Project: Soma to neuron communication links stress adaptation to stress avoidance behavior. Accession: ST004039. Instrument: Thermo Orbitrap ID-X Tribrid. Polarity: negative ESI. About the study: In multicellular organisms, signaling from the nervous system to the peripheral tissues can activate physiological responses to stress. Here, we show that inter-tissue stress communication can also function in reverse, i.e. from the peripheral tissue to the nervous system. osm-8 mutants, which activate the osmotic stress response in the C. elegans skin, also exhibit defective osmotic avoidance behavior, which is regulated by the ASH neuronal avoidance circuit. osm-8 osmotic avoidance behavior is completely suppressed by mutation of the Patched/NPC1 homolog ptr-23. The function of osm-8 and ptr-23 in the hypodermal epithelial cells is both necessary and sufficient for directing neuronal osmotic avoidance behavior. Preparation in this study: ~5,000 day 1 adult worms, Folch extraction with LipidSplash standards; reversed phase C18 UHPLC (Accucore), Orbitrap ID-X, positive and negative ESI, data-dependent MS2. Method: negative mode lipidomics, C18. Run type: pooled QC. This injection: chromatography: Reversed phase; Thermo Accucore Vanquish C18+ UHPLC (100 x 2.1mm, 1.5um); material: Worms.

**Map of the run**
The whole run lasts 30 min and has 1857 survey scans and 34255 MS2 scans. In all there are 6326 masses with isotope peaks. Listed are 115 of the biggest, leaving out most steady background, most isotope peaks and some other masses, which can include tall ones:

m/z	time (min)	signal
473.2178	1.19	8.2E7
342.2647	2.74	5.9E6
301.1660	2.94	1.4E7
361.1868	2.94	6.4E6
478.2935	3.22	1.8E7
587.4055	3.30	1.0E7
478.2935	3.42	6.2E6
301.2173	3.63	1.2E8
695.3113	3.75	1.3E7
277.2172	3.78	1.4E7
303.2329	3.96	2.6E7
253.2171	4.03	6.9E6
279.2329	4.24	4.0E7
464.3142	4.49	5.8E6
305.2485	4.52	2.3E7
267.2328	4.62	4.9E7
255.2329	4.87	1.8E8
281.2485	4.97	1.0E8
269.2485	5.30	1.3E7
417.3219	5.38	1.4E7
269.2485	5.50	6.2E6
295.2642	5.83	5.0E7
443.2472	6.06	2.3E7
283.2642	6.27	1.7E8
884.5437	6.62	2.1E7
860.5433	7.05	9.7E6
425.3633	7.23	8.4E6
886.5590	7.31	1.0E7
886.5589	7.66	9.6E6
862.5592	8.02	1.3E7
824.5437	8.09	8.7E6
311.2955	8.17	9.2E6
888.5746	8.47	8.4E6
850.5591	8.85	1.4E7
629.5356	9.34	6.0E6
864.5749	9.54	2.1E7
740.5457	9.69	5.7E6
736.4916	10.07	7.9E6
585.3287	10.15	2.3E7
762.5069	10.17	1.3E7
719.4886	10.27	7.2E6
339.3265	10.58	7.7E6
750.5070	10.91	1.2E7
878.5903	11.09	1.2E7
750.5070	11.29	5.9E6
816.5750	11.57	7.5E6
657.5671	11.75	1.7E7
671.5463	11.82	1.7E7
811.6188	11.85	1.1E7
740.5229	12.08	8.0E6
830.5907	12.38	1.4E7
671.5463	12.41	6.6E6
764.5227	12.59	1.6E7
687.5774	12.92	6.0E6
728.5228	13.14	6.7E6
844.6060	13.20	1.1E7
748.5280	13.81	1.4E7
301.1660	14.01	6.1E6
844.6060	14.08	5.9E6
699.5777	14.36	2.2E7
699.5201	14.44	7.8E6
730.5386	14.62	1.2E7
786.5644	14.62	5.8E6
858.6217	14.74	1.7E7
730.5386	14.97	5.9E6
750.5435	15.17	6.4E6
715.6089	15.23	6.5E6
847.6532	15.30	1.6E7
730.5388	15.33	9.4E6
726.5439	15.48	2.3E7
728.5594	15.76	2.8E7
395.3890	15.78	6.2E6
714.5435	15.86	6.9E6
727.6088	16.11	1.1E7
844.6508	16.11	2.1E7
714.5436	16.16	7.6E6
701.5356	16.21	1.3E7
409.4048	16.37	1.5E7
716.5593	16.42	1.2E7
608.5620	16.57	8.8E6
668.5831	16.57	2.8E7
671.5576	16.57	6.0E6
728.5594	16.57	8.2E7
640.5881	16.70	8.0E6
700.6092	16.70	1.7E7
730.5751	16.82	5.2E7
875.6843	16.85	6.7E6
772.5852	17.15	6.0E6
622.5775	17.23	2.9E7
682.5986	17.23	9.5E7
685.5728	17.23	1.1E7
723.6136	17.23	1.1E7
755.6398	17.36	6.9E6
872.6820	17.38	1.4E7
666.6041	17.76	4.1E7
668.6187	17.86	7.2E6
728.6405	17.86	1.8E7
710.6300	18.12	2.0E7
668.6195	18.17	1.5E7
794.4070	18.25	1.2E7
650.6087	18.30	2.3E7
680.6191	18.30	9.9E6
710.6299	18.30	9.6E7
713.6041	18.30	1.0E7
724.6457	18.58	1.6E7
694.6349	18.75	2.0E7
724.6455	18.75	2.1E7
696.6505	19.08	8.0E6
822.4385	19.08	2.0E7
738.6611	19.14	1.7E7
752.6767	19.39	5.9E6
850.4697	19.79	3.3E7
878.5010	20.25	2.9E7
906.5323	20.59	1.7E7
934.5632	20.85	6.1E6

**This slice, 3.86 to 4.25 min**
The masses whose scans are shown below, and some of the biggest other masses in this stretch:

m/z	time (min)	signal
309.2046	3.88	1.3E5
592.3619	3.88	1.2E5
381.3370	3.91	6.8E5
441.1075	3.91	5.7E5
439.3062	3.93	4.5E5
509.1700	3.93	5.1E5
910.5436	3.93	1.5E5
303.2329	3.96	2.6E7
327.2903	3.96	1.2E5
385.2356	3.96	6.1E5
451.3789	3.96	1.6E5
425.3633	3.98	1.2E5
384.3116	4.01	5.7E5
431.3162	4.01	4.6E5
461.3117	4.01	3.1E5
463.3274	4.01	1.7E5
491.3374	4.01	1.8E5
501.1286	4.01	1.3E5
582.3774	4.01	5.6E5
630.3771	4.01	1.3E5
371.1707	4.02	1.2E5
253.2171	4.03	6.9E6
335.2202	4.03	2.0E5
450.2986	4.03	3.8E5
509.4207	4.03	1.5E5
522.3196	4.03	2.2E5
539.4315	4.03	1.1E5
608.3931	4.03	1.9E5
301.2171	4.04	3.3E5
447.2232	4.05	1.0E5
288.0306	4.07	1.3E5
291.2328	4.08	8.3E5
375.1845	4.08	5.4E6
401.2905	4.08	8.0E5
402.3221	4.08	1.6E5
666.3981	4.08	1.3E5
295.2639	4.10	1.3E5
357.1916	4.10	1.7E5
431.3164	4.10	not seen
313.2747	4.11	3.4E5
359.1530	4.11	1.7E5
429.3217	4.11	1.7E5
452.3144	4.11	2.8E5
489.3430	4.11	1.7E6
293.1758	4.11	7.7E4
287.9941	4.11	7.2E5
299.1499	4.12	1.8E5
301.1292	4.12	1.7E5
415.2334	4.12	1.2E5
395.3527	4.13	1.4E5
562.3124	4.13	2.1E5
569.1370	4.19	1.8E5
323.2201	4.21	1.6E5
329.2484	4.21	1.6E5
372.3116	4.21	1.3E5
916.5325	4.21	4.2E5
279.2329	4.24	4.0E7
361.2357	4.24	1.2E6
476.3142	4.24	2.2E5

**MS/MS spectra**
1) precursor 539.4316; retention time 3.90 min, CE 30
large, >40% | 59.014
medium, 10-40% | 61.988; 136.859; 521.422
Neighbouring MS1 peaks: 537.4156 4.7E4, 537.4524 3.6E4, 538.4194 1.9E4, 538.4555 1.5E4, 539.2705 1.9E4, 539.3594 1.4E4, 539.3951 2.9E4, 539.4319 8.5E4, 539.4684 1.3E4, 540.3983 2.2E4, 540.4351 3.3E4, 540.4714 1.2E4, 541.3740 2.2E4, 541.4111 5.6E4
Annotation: Tentative composition C32H59O6-. A better scan would help confirm this. Estimated probability 0.78.
Peaks:
  m/z 59.014 C2H3O2-
  m/z 521.422 C32H57O5- loss of H2O

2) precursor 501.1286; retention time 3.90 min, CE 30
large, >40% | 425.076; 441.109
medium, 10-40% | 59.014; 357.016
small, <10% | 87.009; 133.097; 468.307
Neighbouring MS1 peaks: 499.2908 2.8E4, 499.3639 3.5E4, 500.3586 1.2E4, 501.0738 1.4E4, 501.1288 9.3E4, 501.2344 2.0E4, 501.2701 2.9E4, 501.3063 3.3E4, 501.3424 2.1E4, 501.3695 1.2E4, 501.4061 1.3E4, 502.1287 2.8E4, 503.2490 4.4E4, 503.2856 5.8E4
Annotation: Losses from the precursor: C2H4O2 to 441.109. The spectrum may be mixed.

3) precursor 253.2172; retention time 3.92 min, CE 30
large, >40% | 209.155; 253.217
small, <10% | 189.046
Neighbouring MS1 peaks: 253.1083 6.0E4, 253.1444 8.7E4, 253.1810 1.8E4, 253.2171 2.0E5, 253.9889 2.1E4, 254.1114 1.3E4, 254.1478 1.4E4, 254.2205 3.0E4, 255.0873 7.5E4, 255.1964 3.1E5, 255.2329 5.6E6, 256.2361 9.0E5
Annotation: Ion C16H29O2-, likely [M-H]- of C16H30O2; structure open. A better scan would help confirm this. Estimated probability 0.74.
Peaks:
  m/z 209.155 C13H21O2- loss of C3H8
  m/z 253.217 C16H29O2- precursor

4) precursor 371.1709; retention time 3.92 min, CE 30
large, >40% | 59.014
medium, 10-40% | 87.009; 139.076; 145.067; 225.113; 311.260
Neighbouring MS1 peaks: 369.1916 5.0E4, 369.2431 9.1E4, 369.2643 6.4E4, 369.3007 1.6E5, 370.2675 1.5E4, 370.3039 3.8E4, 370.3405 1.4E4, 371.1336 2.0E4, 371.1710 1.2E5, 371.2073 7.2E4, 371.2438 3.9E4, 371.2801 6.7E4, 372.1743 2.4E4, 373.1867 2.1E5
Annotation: Ion formula C18H27O8-; adduct and structure open. A better scan would help confirm this. Estimated probability 0.94. The spectrum may be mixed.
Peaks:
  m/z 59.014 C2H3O2-
  m/z 87.009 C3H3O3-
  m/z 139.076 C8H11O2-
  m/z 225.113 C12H17O4-

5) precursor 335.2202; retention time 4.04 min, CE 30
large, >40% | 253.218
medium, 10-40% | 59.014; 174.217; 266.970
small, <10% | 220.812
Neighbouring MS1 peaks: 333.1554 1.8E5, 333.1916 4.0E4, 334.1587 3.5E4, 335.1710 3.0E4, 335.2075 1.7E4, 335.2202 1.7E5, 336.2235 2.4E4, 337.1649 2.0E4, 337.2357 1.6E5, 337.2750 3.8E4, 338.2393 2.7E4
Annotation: Comes out with scan 3, and together they fit one molecule, C16H30O2, as [M-H]- there and [M-H+CH3COONa]- here. So this ion is probably C18H32NaO4-.
Peaks:
  m/z 59.014 C2H3O2-
  m/z 253.218 C16H29O2- loss of C2H3NaO2

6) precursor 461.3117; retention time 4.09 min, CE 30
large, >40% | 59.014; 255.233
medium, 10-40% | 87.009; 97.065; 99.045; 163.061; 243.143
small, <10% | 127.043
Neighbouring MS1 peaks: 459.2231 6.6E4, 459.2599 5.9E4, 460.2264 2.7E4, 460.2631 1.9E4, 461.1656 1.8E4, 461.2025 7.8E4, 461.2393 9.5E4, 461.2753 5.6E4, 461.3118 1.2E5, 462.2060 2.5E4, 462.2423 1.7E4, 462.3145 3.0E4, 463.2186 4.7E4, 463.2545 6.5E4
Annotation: Tentative composition C24H45O8-. This ion alone may not settle the call. Estimated probability 0.84. The spectrum may be mixed.
Peaks:
  m/z 59.014 C2H3O2-
  m/z 87.009 C3H3O3-
  m/z 97.065 C6H9O-
  m/z 99.045 C5H7O2-
  m/z 163.061 C6H11O5-
  m/z 255.233 C16H31O2-

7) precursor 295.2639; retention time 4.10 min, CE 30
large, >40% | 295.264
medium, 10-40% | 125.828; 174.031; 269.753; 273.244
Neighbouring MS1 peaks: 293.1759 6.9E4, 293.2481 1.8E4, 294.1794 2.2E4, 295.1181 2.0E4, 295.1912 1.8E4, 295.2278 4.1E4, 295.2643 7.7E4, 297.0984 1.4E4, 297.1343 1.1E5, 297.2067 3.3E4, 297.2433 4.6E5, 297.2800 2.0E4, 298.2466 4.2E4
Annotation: Tentative composition C19H35O2-. A better scan would help confirm this. The spectrum may be mixed.

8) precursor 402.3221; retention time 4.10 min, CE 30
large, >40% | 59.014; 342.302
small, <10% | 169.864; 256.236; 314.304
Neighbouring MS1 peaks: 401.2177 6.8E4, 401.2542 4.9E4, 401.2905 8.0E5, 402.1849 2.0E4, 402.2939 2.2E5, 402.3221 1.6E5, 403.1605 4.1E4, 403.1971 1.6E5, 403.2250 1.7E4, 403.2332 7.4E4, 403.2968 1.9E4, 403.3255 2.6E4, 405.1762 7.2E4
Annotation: Ion formula C22H44NO5-; adduct and structure open. Estimated probability 0.95.
Peaks:
  m/z 59.014 C2H3O2-
  m/z 342.302 C20H40NO3- loss of C2H4O2

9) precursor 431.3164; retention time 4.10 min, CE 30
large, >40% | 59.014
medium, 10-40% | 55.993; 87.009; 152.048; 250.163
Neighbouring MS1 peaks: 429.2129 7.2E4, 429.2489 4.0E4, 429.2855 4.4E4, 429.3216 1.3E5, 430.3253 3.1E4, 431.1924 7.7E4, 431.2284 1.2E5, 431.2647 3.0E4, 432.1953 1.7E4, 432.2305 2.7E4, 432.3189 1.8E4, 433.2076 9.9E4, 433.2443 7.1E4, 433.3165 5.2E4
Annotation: Tentative composition C27H43O4-. Estimated probability 0.76.
Peaks:
  m/z 59.014 C2H3O2-
  m/z 87.009 C3H3O3-
  m/z 152.048 C8H8O3-•

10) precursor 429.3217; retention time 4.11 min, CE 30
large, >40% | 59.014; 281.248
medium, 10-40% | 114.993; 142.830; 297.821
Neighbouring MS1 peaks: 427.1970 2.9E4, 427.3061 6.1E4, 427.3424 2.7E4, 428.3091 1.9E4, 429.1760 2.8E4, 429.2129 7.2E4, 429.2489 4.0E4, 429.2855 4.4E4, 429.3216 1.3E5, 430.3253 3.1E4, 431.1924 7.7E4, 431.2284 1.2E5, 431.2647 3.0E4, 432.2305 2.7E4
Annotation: Ion formula C24H45O6-; adduct and structure open. Estimated probability 0.98.
Peaks:
  m/z 59.014 C2H3O2-
  m/z 281.248 C18H33O2-

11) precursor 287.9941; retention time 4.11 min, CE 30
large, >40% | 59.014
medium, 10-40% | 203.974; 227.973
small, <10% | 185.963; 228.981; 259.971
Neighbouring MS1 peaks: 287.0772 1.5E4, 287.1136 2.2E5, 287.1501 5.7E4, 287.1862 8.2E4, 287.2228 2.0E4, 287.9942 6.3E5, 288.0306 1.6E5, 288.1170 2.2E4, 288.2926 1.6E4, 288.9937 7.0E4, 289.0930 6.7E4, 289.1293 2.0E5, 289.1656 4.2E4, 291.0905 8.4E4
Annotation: Formula candidates: C8H8N3O5P2- 0.27. Losses from the precursor: C2H4O2 to 227.973.

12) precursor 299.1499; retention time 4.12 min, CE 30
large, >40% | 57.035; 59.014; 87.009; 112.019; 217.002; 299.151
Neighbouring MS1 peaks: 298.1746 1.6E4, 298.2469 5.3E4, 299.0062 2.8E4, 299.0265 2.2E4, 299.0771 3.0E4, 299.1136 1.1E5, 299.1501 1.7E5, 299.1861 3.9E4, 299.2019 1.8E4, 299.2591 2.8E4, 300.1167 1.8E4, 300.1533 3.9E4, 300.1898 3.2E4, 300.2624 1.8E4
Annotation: Tentative composition C15H23O6-. A better scan would help confirm this. Estimated probability 0.72. The spectrum may be mixed.
Peaks:
  m/z 57.035 C3H5O-
  m/z 59.014 C2H3O2-
  m/z 87.009 C3H3O3-
  m/z 299.151 C15H23O6- precursor

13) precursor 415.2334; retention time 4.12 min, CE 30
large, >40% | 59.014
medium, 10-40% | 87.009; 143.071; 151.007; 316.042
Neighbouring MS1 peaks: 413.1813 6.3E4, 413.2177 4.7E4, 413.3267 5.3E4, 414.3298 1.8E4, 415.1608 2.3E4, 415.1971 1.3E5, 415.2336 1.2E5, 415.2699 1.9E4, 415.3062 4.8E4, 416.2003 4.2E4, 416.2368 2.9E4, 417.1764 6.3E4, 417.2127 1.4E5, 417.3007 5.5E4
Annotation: Tentative composition C21H35O8-. Estimated probability 0.85. The spectrum may be mixed.
Peaks:
  m/z 59.014 C2H3O2-
  m/z 87.009 C3H3O3-
  m/z 143.071 C7H11O3-

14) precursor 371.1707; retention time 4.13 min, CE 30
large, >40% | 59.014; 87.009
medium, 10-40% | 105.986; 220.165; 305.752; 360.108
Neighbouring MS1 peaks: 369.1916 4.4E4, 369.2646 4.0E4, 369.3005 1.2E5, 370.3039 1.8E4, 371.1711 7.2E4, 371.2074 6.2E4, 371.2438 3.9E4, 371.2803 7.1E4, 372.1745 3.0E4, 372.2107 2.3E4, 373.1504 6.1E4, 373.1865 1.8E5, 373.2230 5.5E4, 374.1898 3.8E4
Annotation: Ion formula C18H27O8-; adduct and structure open. A better scan would help confirm this. Estimated probability 0.91. The spectrum may be mixed.
Peaks:
  m/z 59.014 C2H3O2-
  m/z 87.009 C3H3O3-

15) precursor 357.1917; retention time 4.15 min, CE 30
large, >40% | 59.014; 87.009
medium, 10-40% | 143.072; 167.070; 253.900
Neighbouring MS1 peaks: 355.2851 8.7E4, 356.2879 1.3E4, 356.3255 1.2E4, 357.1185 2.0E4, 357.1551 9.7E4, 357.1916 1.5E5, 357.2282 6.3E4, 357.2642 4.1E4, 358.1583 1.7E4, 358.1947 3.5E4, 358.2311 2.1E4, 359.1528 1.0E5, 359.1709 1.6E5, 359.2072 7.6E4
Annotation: Tentative composition C18H29O7-. Estimated probability 0.77. The spectrum may be mixed.
Peaks:
  m/z 59.014 C2H3O2-
  m/z 87.009 C3H3O3-
  m/z 143.072 C7H11O3-

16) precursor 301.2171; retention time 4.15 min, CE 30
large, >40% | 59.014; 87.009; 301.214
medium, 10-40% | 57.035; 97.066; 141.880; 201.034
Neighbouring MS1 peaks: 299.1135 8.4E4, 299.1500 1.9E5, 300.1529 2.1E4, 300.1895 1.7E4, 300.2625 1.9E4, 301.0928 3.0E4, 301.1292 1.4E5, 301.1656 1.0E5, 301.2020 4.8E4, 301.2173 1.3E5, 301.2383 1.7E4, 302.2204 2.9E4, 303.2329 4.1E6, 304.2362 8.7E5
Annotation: No annotation. The spectrum may be mixed.

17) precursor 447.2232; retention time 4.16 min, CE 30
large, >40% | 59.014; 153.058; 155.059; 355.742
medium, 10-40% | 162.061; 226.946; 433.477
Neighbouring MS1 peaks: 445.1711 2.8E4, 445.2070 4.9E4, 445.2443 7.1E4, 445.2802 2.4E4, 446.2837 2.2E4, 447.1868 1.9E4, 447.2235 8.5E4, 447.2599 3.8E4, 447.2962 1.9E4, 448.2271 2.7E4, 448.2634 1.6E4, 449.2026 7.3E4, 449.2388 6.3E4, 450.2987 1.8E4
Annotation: Ion formula C21H35O10-; adduct and structure open. A better scan would help confirm this. Some main peaks are unassigned, so the spectrum may be mixed.

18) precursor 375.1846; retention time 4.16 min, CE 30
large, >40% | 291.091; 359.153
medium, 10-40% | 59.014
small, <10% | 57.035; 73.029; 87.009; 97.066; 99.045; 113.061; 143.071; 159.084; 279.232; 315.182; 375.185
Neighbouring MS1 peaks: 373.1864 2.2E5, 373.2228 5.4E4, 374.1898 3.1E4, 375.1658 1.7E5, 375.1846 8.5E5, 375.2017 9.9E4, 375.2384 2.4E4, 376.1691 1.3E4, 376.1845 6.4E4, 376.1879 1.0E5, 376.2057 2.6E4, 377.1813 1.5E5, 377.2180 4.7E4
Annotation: Formula candidates: C18H31O6S- 0.48.

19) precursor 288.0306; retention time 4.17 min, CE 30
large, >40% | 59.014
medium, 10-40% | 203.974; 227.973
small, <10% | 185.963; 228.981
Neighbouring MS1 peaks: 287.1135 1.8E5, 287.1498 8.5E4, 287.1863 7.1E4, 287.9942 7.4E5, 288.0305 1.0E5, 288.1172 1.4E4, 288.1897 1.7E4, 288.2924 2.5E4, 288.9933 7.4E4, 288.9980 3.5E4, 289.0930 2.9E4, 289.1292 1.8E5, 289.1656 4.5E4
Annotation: Formula candidates: C11H12Cl2N3O2- 0.69. The first would be C11H13Cl2N3O2 as [M-H]-. Assuming C11H12Cl2N3O2-: assigned product ions: 227.973 C8H4Cl2N3O-, 203.974 C6H4Cl2N3O-, 185.963 C6H2Cl2N3-, 59.014 C2H3O2-. The spectrum may be mixed.

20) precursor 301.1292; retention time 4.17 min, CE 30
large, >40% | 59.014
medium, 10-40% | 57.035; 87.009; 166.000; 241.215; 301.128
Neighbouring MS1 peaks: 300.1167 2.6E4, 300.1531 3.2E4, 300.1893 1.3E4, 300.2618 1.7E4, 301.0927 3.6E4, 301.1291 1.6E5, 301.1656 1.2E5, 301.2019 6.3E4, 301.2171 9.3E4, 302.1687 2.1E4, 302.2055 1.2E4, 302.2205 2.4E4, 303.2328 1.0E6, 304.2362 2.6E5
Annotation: Tentative composition C14H21O7-. Estimated probability 0.65. The spectrum may be mixed.
Peaks:
  m/z 57.035 C3H5O-
  m/z 59.014 C2H3O2-
  m/z 87.009 C3H3O3-
  m/z 301.128 C14H21O7- precursor

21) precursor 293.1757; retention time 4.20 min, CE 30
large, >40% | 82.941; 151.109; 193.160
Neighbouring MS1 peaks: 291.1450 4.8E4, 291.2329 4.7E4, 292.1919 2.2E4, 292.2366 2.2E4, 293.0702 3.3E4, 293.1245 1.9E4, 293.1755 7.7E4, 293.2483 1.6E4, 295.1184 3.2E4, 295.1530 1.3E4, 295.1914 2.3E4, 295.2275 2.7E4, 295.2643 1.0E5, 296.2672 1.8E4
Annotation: Ion C17H25O4-, likely [M-H]- of C17H26O4; structure open.

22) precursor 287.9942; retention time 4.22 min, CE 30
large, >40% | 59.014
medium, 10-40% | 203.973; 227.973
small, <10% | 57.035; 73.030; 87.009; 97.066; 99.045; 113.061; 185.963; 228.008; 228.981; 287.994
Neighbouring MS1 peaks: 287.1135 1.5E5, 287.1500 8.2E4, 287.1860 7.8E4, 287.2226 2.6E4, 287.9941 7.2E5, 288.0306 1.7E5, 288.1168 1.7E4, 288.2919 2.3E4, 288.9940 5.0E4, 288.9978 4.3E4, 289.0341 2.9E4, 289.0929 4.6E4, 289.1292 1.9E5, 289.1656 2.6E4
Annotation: Formula candidates: C8H8N3O5P2- 0.63; C6H11NO8PS- 0.30. The first would be C8H9N3O5P2 as [M-H]-. Assuming C8H8N3O5P2-: fragments: 227.973 C6H4N3O3P2-, 203.973 C4H4N3O3P2-, 59.014 C2H3O2-. Losses from the precursor: C2H4O2 to 227.973.

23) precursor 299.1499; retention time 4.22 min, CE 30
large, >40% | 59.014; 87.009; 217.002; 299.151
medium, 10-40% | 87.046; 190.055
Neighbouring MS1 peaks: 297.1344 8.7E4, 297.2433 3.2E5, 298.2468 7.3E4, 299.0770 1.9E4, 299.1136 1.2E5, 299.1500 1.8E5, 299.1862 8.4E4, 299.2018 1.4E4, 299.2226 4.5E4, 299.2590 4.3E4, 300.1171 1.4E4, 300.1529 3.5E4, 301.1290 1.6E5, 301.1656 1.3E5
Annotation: Tentative composition C15H23O6-. A better scan would help confirm this. Estimated probability 0.72. The spectrum may be mixed.
Peaks:
  m/z 59.014 C2H3O2-
  m/z 87.009 C3H3O3-
  m/z 87.046 C4H7O2-
  m/z 299.151 C15H23O6- precursor

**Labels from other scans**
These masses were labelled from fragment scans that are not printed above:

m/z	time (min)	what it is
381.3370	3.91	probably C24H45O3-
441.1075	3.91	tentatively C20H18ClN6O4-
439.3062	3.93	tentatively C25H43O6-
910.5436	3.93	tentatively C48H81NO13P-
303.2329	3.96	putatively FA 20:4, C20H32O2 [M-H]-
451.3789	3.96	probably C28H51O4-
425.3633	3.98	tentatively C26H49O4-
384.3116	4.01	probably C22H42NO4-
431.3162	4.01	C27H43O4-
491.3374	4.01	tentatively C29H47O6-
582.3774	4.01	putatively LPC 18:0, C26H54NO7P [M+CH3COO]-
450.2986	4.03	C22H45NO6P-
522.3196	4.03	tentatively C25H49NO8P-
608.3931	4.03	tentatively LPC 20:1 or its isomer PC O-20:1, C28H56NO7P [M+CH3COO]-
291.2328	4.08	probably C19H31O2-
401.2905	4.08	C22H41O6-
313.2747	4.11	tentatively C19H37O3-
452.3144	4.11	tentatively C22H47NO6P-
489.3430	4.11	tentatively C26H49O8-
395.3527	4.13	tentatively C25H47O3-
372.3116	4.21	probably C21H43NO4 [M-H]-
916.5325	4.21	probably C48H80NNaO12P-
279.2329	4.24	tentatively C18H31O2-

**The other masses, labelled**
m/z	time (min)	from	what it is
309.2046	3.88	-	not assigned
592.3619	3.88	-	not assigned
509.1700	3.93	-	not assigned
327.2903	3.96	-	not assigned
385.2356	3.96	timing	probably [M-H+CH3COONa]- of the molecule that gives 303.2329 (putatively FA 20:4)
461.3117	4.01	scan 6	tentatively C24H45O8- (the spectrum may be mixed)
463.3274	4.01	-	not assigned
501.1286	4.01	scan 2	not assigned
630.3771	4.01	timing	probably [M-H+CH3COONa]- of the molecule that gives 608.3931 (tentatively LPC 20:1 or its isomer PC O-20:1)
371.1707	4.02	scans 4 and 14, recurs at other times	probably C18H27O8- (the spectrum may be mixed) (perhaps background, or a peak's tail)
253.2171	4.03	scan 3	probably C16H30O2 [M-H]-
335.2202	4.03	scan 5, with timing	probably [M-H+CH3COONa]- of the molecule that gives 253.2171 (C16H30O2)
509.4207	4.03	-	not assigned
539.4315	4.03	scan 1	tentatively C32H59O6-
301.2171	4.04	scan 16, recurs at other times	not assigned (perhaps background, or a peak's tail)
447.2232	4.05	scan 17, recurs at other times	probably C21H35O10- (the spectrum may be mixed) (perhaps background, or a peak's tail)
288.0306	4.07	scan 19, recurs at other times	not assigned (perhaps background, or a peak's tail)
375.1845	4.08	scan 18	not assigned
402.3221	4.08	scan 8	C22H44NO5-
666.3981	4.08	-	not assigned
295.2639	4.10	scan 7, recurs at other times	tentatively C19H35O2- (the spectrum may be mixed) (perhaps background, or a peak's tail)
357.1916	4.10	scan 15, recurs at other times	tentatively C18H29O7- (the spectrum may be mixed) (perhaps background, or a peak's tail)
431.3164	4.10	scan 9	tentatively C27H43O4- (not in the survey scan, so doubtful)
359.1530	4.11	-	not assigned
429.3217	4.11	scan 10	C24H45O6-
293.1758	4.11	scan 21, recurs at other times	probably C17H26O4 [M-H]- (perhaps background, or a peak's tail)
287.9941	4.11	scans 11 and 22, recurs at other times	not assigned (perhaps background, or a peak's tail)
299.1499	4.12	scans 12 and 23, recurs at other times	tentatively C15H23O6- (the spectrum may be mixed) (perhaps background, or a peak's tail)
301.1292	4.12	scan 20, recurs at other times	tentatively C14H21O7- (the spectrum may be mixed) (perhaps background, or a peak's tail)
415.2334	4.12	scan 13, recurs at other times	tentatively C21H35O8- (the spectrum may be mixed) (perhaps background, or a peak's tail)
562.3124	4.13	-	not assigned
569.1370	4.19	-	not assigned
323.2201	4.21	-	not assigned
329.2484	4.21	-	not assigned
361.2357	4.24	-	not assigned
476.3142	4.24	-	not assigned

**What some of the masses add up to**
- At 3.96 min, 2 masses probably come from one molecule, putatively FA 20:4 (C20H32O2): 303.2329 [M-H]- and 385.2356 [M-H+CH3COONa]-.
- At 4.03 min, 2 masses probably come from one molecule, tentatively LPC 20:1 or its isomer PC O-20:1 (C28H56NO7P): 608.3931 [M+CH3COO]- and 630.3771 [M-H+CH3COONa]-.
- At 4.03 min, 2 masses probably come from one molecule, C16H30O2: 253.2171 [M-H]- and 335.2202 [M-H+CH3COONa]-.